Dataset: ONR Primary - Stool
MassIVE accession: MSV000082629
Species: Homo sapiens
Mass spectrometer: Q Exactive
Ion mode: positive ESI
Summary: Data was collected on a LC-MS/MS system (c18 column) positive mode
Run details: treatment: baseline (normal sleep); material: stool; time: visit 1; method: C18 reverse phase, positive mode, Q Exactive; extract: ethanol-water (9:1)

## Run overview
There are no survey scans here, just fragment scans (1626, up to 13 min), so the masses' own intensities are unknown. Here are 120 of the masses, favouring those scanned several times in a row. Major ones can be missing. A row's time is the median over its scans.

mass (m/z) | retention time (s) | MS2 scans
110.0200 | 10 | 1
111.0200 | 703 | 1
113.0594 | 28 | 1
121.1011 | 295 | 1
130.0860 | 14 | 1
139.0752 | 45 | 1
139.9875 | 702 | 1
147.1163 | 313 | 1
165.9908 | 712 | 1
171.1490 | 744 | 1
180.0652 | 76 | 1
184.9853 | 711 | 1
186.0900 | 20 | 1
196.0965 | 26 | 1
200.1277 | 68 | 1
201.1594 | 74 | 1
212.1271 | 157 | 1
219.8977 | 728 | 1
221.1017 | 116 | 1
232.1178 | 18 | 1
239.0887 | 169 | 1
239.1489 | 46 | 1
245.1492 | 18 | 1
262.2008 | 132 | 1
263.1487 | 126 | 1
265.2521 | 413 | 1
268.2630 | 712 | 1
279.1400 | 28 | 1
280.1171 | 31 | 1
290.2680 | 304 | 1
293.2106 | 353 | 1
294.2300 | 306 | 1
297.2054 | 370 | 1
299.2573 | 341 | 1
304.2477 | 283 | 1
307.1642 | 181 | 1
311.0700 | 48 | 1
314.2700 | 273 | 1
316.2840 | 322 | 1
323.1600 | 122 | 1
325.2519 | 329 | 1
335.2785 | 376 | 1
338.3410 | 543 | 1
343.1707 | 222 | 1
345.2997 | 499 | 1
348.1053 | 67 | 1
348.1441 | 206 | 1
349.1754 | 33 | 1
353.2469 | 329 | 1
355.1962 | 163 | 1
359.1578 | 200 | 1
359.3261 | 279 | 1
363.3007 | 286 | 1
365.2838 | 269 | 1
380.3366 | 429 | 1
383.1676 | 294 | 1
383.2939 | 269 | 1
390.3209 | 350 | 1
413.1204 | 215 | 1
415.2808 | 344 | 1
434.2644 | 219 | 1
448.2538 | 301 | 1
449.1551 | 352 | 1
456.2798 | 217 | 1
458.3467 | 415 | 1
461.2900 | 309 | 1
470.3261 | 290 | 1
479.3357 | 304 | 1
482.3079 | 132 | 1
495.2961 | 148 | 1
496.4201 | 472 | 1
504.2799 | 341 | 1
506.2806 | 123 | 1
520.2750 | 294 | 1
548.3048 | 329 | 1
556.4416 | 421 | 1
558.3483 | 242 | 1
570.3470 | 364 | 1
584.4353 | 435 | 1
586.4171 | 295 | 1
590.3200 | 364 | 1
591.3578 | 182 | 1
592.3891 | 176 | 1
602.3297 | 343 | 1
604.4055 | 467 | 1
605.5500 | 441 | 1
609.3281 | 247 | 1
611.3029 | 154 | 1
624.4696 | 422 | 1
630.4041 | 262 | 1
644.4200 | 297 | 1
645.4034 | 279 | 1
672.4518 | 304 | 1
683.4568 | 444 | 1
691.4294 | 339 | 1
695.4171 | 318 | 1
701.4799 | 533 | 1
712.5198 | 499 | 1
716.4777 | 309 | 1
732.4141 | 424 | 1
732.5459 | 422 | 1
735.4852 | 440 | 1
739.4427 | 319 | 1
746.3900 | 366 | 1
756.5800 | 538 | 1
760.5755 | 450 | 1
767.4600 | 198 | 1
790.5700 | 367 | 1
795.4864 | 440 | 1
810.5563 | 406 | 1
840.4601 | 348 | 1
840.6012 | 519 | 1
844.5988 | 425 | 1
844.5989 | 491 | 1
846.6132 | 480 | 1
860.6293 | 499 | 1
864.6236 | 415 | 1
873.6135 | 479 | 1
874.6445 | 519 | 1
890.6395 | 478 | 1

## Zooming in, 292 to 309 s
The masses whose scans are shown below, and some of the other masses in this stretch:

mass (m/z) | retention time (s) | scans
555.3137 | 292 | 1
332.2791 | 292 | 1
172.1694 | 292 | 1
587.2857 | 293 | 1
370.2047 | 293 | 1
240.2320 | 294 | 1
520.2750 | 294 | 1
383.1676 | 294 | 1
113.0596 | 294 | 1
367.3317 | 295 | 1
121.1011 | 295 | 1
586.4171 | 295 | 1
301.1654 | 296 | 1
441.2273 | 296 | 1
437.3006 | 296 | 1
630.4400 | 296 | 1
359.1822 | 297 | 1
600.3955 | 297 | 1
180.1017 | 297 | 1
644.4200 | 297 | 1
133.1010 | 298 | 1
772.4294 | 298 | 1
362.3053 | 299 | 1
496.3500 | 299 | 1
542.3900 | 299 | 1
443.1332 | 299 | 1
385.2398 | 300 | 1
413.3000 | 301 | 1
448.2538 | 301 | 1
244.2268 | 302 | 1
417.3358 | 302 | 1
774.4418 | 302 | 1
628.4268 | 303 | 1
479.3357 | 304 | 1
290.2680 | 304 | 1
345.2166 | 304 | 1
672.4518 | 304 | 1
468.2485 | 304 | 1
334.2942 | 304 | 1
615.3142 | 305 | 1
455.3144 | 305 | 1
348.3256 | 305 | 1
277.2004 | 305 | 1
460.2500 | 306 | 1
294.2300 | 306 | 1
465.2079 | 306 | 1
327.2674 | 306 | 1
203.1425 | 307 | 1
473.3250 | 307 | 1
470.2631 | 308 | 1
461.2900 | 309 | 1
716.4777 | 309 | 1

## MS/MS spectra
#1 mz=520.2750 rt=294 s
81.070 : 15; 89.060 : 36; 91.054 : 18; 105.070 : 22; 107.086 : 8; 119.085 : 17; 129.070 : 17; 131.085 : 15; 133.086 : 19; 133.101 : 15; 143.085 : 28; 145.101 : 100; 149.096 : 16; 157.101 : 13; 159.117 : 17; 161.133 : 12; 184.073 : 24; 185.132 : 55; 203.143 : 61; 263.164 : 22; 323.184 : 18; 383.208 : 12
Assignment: Likely formula C24H38O11 ([M+NH4]+, ion C24H42NO11+).
Peaks:
- 383.208: C23H29NO4+•
- 323.184: C18H27O5+
- 263.164: C16H23O3+
- 203.143: C14H19O+
- 185.132: C14H17+
- 161.133: C12H17+
- 159.117: C12H15+
- 157.101: C12H13+
- 149.096: C10H13O+
- 145.101: C11H13+
- 143.085: C11H11+
- 131.085: C10H11+
- 129.070: C10H9+
- 119.085: C9H11+
- 107.086: C8H11+
- 105.070: C8H9+
- 91.054: C7H7+
- 89.060: C4H9O2+
- 81.070: C6H9+

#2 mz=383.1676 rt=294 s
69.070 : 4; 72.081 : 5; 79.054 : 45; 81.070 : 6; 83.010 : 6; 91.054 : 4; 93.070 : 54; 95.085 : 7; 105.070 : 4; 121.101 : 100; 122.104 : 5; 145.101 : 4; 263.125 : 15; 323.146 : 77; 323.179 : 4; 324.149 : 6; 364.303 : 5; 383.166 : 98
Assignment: Likely formula C17H28O8 ([M+Na]+, ion C17H28NaO8+). Likely class: Carboxylic acids and derivatives.
Structure candidates for C17H28O8 [M+Na]+, most likely first:
- 6% 4,6,8-triacetyloxynonan-2-yl acetate, CC(=O)OC(C)CC(CC(CC(C)OC(C)=O)OC(C)=O)OC(C)=O
- 4% [(2R,3R,4R,5S)-3,4,5-triacetyloxynonan-2-yl] acetate, CCCCC(OC(C)=O)C(OC(C)=O)C(OC(C)=O)C(C)OC(C)=O
- 90% something else
Peaks:
- 383.166: C17H28NaO8+ precursor
- 323.146: C15H24NaO6+
- 263.125: C13H20NaO4+
- 145.101: C11H13+
- 121.101: C9H13+
- 105.070: C8H9+
- 95.085: C7H11+
- 93.070: C7H9+
- 91.054: C7H7+
- 83.010: C2H4NaO2+
- 81.070: C6H9+
- 79.054: C6H7+
- 69.070: C5H9+

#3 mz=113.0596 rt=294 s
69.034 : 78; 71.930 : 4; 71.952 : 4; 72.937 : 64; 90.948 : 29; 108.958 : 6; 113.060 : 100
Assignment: Tentatively (Hydroxyethyl)methacrylate, C=C(C)C(=O)OCCO (C6H10O3, [M+H-H2O]+).

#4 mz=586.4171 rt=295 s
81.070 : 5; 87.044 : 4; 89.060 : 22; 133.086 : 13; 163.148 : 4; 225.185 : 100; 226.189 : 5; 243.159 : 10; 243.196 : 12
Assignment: Likely formula C28H56O11 ([M+NH4]+, ion C28H60NO11+). Likely class: Fatty Acyls.
Peaks:
- 243.196: C14H27O3+
- 243.159: C13H23O4+
- 225.185: C14H25O2+
- 163.148: C12H19+
- 89.060: C4H9O2+
- 87.044: C4H7O2+
- 81.070: C6H9+

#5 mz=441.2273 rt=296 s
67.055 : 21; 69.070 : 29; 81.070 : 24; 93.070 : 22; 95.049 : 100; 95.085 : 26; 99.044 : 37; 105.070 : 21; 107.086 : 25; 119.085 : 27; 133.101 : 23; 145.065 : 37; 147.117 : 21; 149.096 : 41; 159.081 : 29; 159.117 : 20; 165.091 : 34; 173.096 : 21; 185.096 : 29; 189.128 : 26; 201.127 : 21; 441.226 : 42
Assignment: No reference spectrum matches. No formula scored well. Small ions: 165.091 C10H13O2+, 159.117 C12H15+, 149.096 C10H13O+, 147.117 C11H15+, 119.085 C9H11+, 107.086 C8H11+, 105.070 C8H9+, 99.044 C5H7O2+, 95.085 C7H11+, 95.049 C6H7O+, 93.070 C7H9+, 81.070 C6H9+, 69.070 C5H9+, 67.055 C5H7+.

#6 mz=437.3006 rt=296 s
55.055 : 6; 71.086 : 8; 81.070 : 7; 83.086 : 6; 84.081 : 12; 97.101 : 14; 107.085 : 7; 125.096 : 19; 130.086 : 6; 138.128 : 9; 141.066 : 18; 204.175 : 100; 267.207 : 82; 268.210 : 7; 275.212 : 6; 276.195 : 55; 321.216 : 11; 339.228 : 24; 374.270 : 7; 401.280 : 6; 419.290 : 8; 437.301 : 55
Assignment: Ion formula probably C24H41N2O5+.
Peaks:
- 437.301: C24H41N2O5+ precursor
- 419.290: C24H39N2O4+
- 401.280: C24H37N2O3+
- 374.270: C23H36NO3+
- 339.228: C18H31N2O4+
- 321.216: C18H29N2O3+
- 276.195: C17H26NO2+
- 275.212: C17H27N2O+
- 267.207: C15H27N2O2+
- 204.175: C14H22N+
- 141.066: C6H9N2O2+
- 138.128: C9H16N+
- 130.086: C6H12NO2+
- 125.096: C8H13O+
- 107.085: C8H11+
- 97.101: C7H13+
- 84.081: C5H10N+
- 83.086: C6H11+
- 81.070: C6H9+
- 71.086: C5H11+
- 55.055: C4H7+

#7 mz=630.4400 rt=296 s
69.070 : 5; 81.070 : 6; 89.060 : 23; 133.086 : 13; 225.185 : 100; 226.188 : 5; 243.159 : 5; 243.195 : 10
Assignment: Likely formula C30H60O12 ([M+NH4]+, ion C30H64NO12+). Likely class: Fatty Acyls.
Peaks:
- 243.195: C14H27O3+
- 243.159: C13H23O4+
- 225.185: C14H25O2+
- 89.060: C4H9O2+
- 81.070: C6H9+
- 69.070: C5H9+

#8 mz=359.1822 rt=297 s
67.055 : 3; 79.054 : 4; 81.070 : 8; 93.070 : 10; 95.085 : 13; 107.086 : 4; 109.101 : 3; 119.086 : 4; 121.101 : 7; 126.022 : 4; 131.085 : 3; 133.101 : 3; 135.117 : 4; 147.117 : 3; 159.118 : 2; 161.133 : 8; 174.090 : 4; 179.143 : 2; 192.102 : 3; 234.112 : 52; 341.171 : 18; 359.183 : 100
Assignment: Ion formula C19H28NaO5+; adduct and structure open. Another ion of the same compound would help confirm this.
Peaks:
- 359.183: C19H28NaO5+ precursor
- 341.171: C19H26NaO4+
- 179.143: C12H19O+
- 161.133: C12H17+
- 147.117: C11H15+
- 135.117: C10H15+
- 131.085: C10H11+
- 121.101: C9H13+
- 119.086: C9H11+
- 109.101: C8H13+
- 107.086: C8H11+
- 95.085: C7H11+
- 93.070: C7H9+
- 81.070: C6H9+
- 79.054: C6H7+
- 67.055: C5H7+

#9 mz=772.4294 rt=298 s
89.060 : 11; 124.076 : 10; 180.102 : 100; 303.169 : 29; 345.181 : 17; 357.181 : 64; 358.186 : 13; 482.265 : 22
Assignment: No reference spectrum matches. No formula scored well. Small ions: 124.076 C7H10NO+, 89.060 C4H9O2+.

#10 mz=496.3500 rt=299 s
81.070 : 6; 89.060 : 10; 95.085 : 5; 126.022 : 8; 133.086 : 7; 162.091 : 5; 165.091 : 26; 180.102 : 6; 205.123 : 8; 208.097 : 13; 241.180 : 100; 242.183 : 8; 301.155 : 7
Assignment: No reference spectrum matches. No formula scored well. Small ions: 165.091 C10H13O2+, 95.085 C7H11+, 89.060 C4H9O2+, 81.070 C6H9+.

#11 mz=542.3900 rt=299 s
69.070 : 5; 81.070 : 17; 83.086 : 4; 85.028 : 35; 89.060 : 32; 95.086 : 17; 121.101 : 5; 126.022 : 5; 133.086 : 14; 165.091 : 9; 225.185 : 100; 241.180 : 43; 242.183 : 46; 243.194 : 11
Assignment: Likely formula C26H52O10 ([M+NH4]+, ion C26H56NO10+).
Peaks:
- 243.194: C14H27O3+
- 241.180: C14H25O3+
- 225.185: C14H25O2+
- 165.091: C10H13O2+
- 121.101: C9H13+
- 95.086: C7H11+
- 89.060: C4H9O2+
- 85.028: C4H5O2+
- 83.086: C6H11+
- 81.070: C6H9+
- 69.070: C5H9+

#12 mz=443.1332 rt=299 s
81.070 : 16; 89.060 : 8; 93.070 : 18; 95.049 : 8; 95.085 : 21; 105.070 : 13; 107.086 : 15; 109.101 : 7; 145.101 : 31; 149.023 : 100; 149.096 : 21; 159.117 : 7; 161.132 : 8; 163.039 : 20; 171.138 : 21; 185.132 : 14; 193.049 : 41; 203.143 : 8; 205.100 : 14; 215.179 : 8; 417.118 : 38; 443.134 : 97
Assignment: Ion formula probably C23H23O9+.
Peaks:
- 443.134: C23H23O9+ precursor
- 417.118: C21H21O9+
- 193.049: C10H9O4+
- 185.132: C14H17+
- 163.039: C9H7O3+
- 161.132: C12H17+
- 159.117: C12H15+
- 149.096: C10H13O+
- 149.023: C8H5O3+
- 145.101: C11H13+
- 109.101: C8H13+
- 107.086: C8H11+
- 105.070: C8H9+
- 95.085: C7H11+
- 95.049: C6H7O+
- 93.070: C7H9+
- 89.060: C4H9O2+
- 81.070: C6H9+

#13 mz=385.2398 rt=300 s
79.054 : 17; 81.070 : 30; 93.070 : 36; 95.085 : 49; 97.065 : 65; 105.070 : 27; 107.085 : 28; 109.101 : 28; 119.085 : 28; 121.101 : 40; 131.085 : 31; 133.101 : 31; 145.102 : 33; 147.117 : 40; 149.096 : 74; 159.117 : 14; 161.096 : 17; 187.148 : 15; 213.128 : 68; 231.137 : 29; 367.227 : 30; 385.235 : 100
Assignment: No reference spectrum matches. Formula candidates: C21H37O4S+, score 0.48; C22H30FN4O+, score 0.19. Small ions: 159.117 C12H15+, 149.096 C10H13O+, 147.117 C11H15+, 145.102 C11H13+, 131.085 C10H11+, 121.101 C9H13+, 119.085 C9H11+, 109.101 C8H13+, 107.085 C8H11+, 105.070 C8H9+, 97.065 C6H9O+, 95.085 C7H11+, 93.070 C7H9+, 81.070 C6H9+, 79.054 C6H7+.

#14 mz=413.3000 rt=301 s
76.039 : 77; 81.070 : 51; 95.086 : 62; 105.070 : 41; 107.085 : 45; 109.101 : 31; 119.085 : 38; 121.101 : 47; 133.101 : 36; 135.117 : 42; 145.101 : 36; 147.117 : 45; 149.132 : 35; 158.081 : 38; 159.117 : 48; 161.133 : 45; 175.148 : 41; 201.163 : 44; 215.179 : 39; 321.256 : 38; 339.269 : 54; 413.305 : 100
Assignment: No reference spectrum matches. No formula scored well. Small ions: 161.133 C12H17+, 159.117 C12H15+, 158.081 C7H12NO3+, 149.132 C11H17+, 147.117 C11H15+, 145.101 C11H13+, 135.117 C10H15+, 121.101 C9H13+, 119.085 C9H11+, 109.101 C8H13+, 107.085 C8H11+, 105.070 C8H9+, 95.086 C7H11+, 81.070 C6H9+, 76.039 C2H6NO2+.

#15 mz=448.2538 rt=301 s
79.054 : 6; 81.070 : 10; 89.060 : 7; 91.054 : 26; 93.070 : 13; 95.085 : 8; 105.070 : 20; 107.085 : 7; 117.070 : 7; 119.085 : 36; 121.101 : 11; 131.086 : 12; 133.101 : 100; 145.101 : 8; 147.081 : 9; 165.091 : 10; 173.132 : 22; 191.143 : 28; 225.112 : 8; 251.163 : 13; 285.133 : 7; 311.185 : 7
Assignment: Likely formula C21H34O9 ([M+NH4]+, ion C21H38NO9+).
Peaks:
- 311.185: C17H27O5+
- 285.133: C14H21O6+
- 225.112: C12H17O4+
- 191.143: C13H19O+
- 173.132: C13H17+
- 165.091: C10H13O2+
- 147.081: C10H11O+
- 145.101: C11H13+
- 131.086: C10H11+
- 121.101: C9H13+
- 119.085: C9H11+
- 117.070: C9H9+
- 107.085: C8H11+
- 105.070: C8H9+
- 95.085: C7H11+
- 93.070: C7H9+
- 91.054: C7H7+
- 89.060: C4H9O2+
- 81.070: C6H9+
- 79.054: C6H7+

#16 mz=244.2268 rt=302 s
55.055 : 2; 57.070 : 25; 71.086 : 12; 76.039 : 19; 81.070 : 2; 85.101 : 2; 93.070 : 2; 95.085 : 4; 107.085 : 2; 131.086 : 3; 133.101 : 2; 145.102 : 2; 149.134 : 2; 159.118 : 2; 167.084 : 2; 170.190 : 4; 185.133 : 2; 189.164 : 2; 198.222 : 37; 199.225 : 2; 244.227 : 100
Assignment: C14H29NO2, [M+H]+: CCCCCCCCCCCCNCC(=O)O or an isomer (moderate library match). Chain, branch and double-bond positions are not determined.
Peaks:
- 244.227: C14H30NO2+ precursor
- 198.222: C13H28N+
- 85.101: C6H13+
- 76.039: C2H6NO2+
- 71.086: C5H11+
- 57.070: C4H9+

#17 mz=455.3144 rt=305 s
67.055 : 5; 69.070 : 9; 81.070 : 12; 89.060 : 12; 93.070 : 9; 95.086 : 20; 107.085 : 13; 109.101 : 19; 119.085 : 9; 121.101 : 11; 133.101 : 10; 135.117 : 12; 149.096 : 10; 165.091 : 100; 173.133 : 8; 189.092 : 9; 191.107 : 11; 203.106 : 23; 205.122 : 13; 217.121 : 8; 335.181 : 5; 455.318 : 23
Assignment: Tentatively 13'-carboxy-alpha-tocotrienol, CC(=CCCC(C)=CCCC1(C)CCc2c(C)c(O)c(C)c(C)c2O1)CCC=C(C)C(=O)O or a related isomer (C29H42O4, [M+H]+). Likely class: Prenol lipids.
Structure candidates for C29H42O4 [M+H]+, most likely first:
- 36% 13'-carboxy-alpha-tocotrienol, CC(=CCCC(C)=CCCC1(C)CCc2c(C)c(O)c(C)c(C)c2O1)CCC=C(C)C(=O)O
- 7% CC(=CCCC1(C)CCc2cc(O)c(C)c(C)c2O1)CCC=C(C)CC(C)C=C(C)C(=O)O
- 57% something else
Peaks:
- 455.318: C29H43O4+ precursor
- 217.121: C14H17O2+
- 205.122: C13H17O2+
- 203.106: C13H15O2+
- 191.107: C12H15O2+
- 189.092: C12H13O2+
- 173.133: C13H17+
- 165.091: C10H13O2+
- 149.096: C10H13O+
- 135.117: C10H15+
- 121.101: C9H13+
- 119.085: C9H11+
- 109.101: C8H13+
- 107.085: C8H11+
- 95.086: C7H11+
- 93.070: C7H9+
- 81.070: C6H9+
- 69.070: C5H9+
- 67.055: C5H7+

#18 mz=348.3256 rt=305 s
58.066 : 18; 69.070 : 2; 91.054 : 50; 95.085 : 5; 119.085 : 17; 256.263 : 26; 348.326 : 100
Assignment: Ion formula C23H42NO+; adduct and structure open. Likely class: Benzene and substituted derivatives.
Peaks:
- 348.326: C23H42NO+ precursor
- 256.263: C16H34NO+
- 119.085: C9H11+
- 95.085: C7H11+
- 91.054: C7H7+
- 69.070: C5H9+
- 58.066: C3H8N+

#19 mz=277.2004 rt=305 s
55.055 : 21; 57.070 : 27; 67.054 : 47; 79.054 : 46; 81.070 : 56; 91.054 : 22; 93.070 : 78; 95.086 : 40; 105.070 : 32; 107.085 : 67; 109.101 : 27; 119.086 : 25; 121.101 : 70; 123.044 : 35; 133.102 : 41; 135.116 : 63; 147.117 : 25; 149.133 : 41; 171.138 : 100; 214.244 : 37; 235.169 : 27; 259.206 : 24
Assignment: Likely formula C14H28O5 ([M+H]+, ion C14H29O5+).
Peaks:
- 171.138: C10H19O2+
- 149.133: C11H17+
- 147.117: C11H15+
- 135.116: C10H15+
- 123.044: C7H7O2+
- 121.101: C9H13+
- 119.086: C9H11+
- 109.101: C8H13+
- 107.085: C8H11+
- 105.070: C8H9+
- 95.086: C7H11+
- 93.070: C7H9+
- 91.054: C7H7+
- 81.070: C6H9+
- 79.054: C6H7+
- 67.054: C5H7+
- 57.070: C4H9+
- 55.055: C4H7+

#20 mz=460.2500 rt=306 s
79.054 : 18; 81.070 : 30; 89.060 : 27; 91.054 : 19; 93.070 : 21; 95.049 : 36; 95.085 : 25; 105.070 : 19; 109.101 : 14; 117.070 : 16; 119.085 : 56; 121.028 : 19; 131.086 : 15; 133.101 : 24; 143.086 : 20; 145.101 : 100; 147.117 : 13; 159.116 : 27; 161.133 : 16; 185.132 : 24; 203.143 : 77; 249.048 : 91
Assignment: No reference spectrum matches. Formula candidates: C20H39NNaO9+, score 0.13. Small ions: 161.133 C12H17+, 147.117 C11H15+, 145.101 C11H13+, 143.086 C11H11+, 131.086 C10H11+, 119.085 C9H11+, 117.070 C9H9+, 109.101 C8H13+, 105.070 C8H9+, 95.085 C7H11+, 95.049 C6H7O+, 93.070 C7H9+, 91.054 C7H7+, 89.060 C4H9O2+, 81.070 C6H9+, 79.054 C6H7+. Often a marker: 91.054 (benzyl or tropylium), 89.060 (polyethylene glycol unit); isomers are possible.

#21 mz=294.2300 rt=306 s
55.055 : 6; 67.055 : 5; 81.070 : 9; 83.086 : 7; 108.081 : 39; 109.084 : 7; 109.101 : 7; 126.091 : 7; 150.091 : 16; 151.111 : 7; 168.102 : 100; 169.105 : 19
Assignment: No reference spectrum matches. No formula scored well. Small ions: 83.086 C6H11+, 81.070 C6H9+, 67.055 C5H7+, 55.055 C4H7+.

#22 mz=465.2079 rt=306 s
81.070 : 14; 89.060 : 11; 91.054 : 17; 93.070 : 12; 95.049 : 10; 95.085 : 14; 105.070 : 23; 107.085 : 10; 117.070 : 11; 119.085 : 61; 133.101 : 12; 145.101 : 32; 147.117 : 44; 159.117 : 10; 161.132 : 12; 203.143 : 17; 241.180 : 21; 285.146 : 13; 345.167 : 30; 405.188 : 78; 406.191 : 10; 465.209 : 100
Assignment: Likely formula C22H34O9 ([M+Na]+, ion C22H34NaO9+).
Peaks:
- 465.209: C22H34NaO9+ precursor
- 405.188: C20H30NaO7+
- 345.167: C18H26NaO5+
- 285.146: C16H22NaO3+
- 241.180: C14H25O3+
- 203.143: C14H19O+
- 161.132: C12H17+
- 159.117: C12H15+
- 147.117: C11H15+
- 145.101: C11H13+
- 119.085: C9H11+
- 117.070: C9H9+
- 107.085: C8H11+
- 105.070: C8H9+
- 95.085: C7H11+
- 95.049: C6H7O+
- 93.070: C7H9+
- 91.054: C7H7+
- 89.060: C4H9O2+
- 81.070: C6H9+

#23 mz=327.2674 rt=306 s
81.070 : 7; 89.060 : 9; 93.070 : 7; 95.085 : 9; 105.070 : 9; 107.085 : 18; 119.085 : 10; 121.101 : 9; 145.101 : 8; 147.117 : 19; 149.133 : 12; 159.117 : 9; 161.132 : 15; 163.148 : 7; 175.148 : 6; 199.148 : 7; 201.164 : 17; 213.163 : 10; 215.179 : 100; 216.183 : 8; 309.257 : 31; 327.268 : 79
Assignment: Ion formula C23H35O+; adduct and structure open. Likely class: Steroids and steroid derivatives.
Peaks:
- 327.268: C23H35O+ precursor
- 309.257: C23H33+
- 215.179: C16H23+
- 213.163: C16H21+
- 201.164: C15H21+
- 199.148: C15H19+
- 175.148: C13H19+
- 163.148: C12H19+
- 161.132: C12H17+
- 159.117: C12H15+
- 149.133: C11H17+
- 147.117: C11H15+
- 145.101: C11H13+
- 121.101: C9H13+
- 119.085: C9H11+
- 107.085: C8H11+
- 105.070: C8H9+
- 95.085: C7H11+
- 93.070: C7H9+
- 81.070: C6H9+

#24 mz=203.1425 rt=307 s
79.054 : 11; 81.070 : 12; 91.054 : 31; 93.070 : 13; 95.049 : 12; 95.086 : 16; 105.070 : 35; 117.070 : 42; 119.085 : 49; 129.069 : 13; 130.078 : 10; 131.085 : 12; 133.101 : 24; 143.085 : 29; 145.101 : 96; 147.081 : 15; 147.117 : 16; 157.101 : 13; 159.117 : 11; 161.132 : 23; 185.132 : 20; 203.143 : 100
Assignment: Ion formula C14H19O+; adduct and structure open.
Peaks:
- 203.143: C14H19O+ precursor
- 185.132: C14H17+
- 161.132: C12H17+
- 159.117: C12H15+
- 157.101: C12H13+
- 147.117: C11H15+
- 147.081: C10H11O+
- 145.101: C11H13+
- 143.085: C11H11+
- 131.085: C10H11+
- 130.078: C10H10+•
- 129.069: C10H9+
- 119.085: C9H11+
- 117.070: C9H9+
- 105.070: C8H9+
- 95.086: C7H11+
- 95.049: C6H7O+
- 93.070: C7H9+
- 91.054: C7H7+
- 81.070: C6H9+
- 79.054: C6H7+

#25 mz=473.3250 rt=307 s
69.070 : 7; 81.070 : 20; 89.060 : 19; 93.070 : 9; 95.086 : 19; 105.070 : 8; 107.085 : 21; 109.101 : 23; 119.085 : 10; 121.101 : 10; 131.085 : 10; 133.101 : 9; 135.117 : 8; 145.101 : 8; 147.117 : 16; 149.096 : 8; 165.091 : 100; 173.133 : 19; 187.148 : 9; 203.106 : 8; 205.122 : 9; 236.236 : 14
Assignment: Ion formula C29H45O5+; adduct and structure open. Likely class: Prenol lipids.
Peaks:
- 205.122: C13H17O2+
- 203.106: C13H15O2+
- 187.148: C14H19+
- 173.133: C13H17+
- 165.091: C10H13O2+
- 149.096: C10H13O+
- 147.117: C11H15+
- 145.101: C11H13+
- 135.117: C10H15+
- 131.085: C10H11+
- 121.101: C9H13+
- 119.085: C9H11+
- 109.101: C8H13+
- 107.085: C8H11+
- 105.070: C8H9+
- 95.086: C7H11+
- 93.070: C7H9+
- 81.070: C6H9+
- 69.070: C5H9+

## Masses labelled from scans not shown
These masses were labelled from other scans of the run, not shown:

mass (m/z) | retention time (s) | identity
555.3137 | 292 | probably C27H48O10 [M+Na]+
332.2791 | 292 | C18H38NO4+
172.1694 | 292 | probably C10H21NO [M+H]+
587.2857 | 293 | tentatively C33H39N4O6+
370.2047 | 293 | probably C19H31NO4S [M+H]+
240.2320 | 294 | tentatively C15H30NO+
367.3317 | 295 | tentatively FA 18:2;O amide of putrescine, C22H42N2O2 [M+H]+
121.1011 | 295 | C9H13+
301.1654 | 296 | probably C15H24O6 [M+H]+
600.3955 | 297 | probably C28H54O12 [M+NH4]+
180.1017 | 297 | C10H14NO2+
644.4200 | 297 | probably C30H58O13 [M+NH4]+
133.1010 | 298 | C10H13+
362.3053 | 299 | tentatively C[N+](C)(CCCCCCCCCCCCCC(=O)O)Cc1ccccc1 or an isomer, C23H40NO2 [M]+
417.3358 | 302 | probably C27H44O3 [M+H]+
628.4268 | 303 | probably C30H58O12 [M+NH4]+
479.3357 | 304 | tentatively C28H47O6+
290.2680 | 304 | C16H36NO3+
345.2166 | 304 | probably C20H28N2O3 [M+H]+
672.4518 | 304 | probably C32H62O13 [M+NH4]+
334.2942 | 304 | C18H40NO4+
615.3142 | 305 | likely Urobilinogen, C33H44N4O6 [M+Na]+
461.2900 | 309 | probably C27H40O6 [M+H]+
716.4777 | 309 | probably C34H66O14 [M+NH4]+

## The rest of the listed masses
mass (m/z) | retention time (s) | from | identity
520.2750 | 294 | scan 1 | probably C24H38O11 [M+NH4]+
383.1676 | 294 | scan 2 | probably C17H28O8 [M+Na]+
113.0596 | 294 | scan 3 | tentatively (Hydroxyethyl)methacrylate, C6H10O3 [M+H-H2O]+, usually a lab contaminant
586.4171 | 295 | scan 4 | probably C28H56O11 [M+NH4]+
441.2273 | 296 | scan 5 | unknown
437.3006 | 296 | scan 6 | tentatively C24H41N2O5+
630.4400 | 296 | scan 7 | probably C30H60O12 [M+NH4]+
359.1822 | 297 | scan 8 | probably C19H28NaO5+
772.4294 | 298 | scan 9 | unknown
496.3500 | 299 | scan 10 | unknown
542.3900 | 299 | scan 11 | probably C26H52O10 [M+NH4]+
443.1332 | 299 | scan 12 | tentatively C23H23O9+
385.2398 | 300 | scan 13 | unknown
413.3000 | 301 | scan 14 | unknown
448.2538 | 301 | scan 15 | probably C21H34O9 [M+NH4]+
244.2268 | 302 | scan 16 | tentatively CCCCCCCCCCCCNCC(=O)O or an isomer, C14H29NO2 [M+H]+, usually a lab contaminant
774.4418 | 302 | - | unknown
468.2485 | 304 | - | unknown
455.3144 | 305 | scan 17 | tentatively 13'-carboxy-alpha-tocotrienol or an isomer, C29H42O4 [M+H]+
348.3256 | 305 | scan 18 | C23H42NO+
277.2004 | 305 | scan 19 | probably C14H28O5 [M+H]+
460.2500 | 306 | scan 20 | unknown
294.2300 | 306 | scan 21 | unknown
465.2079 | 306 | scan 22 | probably C22H34O9 [M+Na]+
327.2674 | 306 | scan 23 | C23H35O+
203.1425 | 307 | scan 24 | C14H19O+
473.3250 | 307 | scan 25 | C29H45O5+
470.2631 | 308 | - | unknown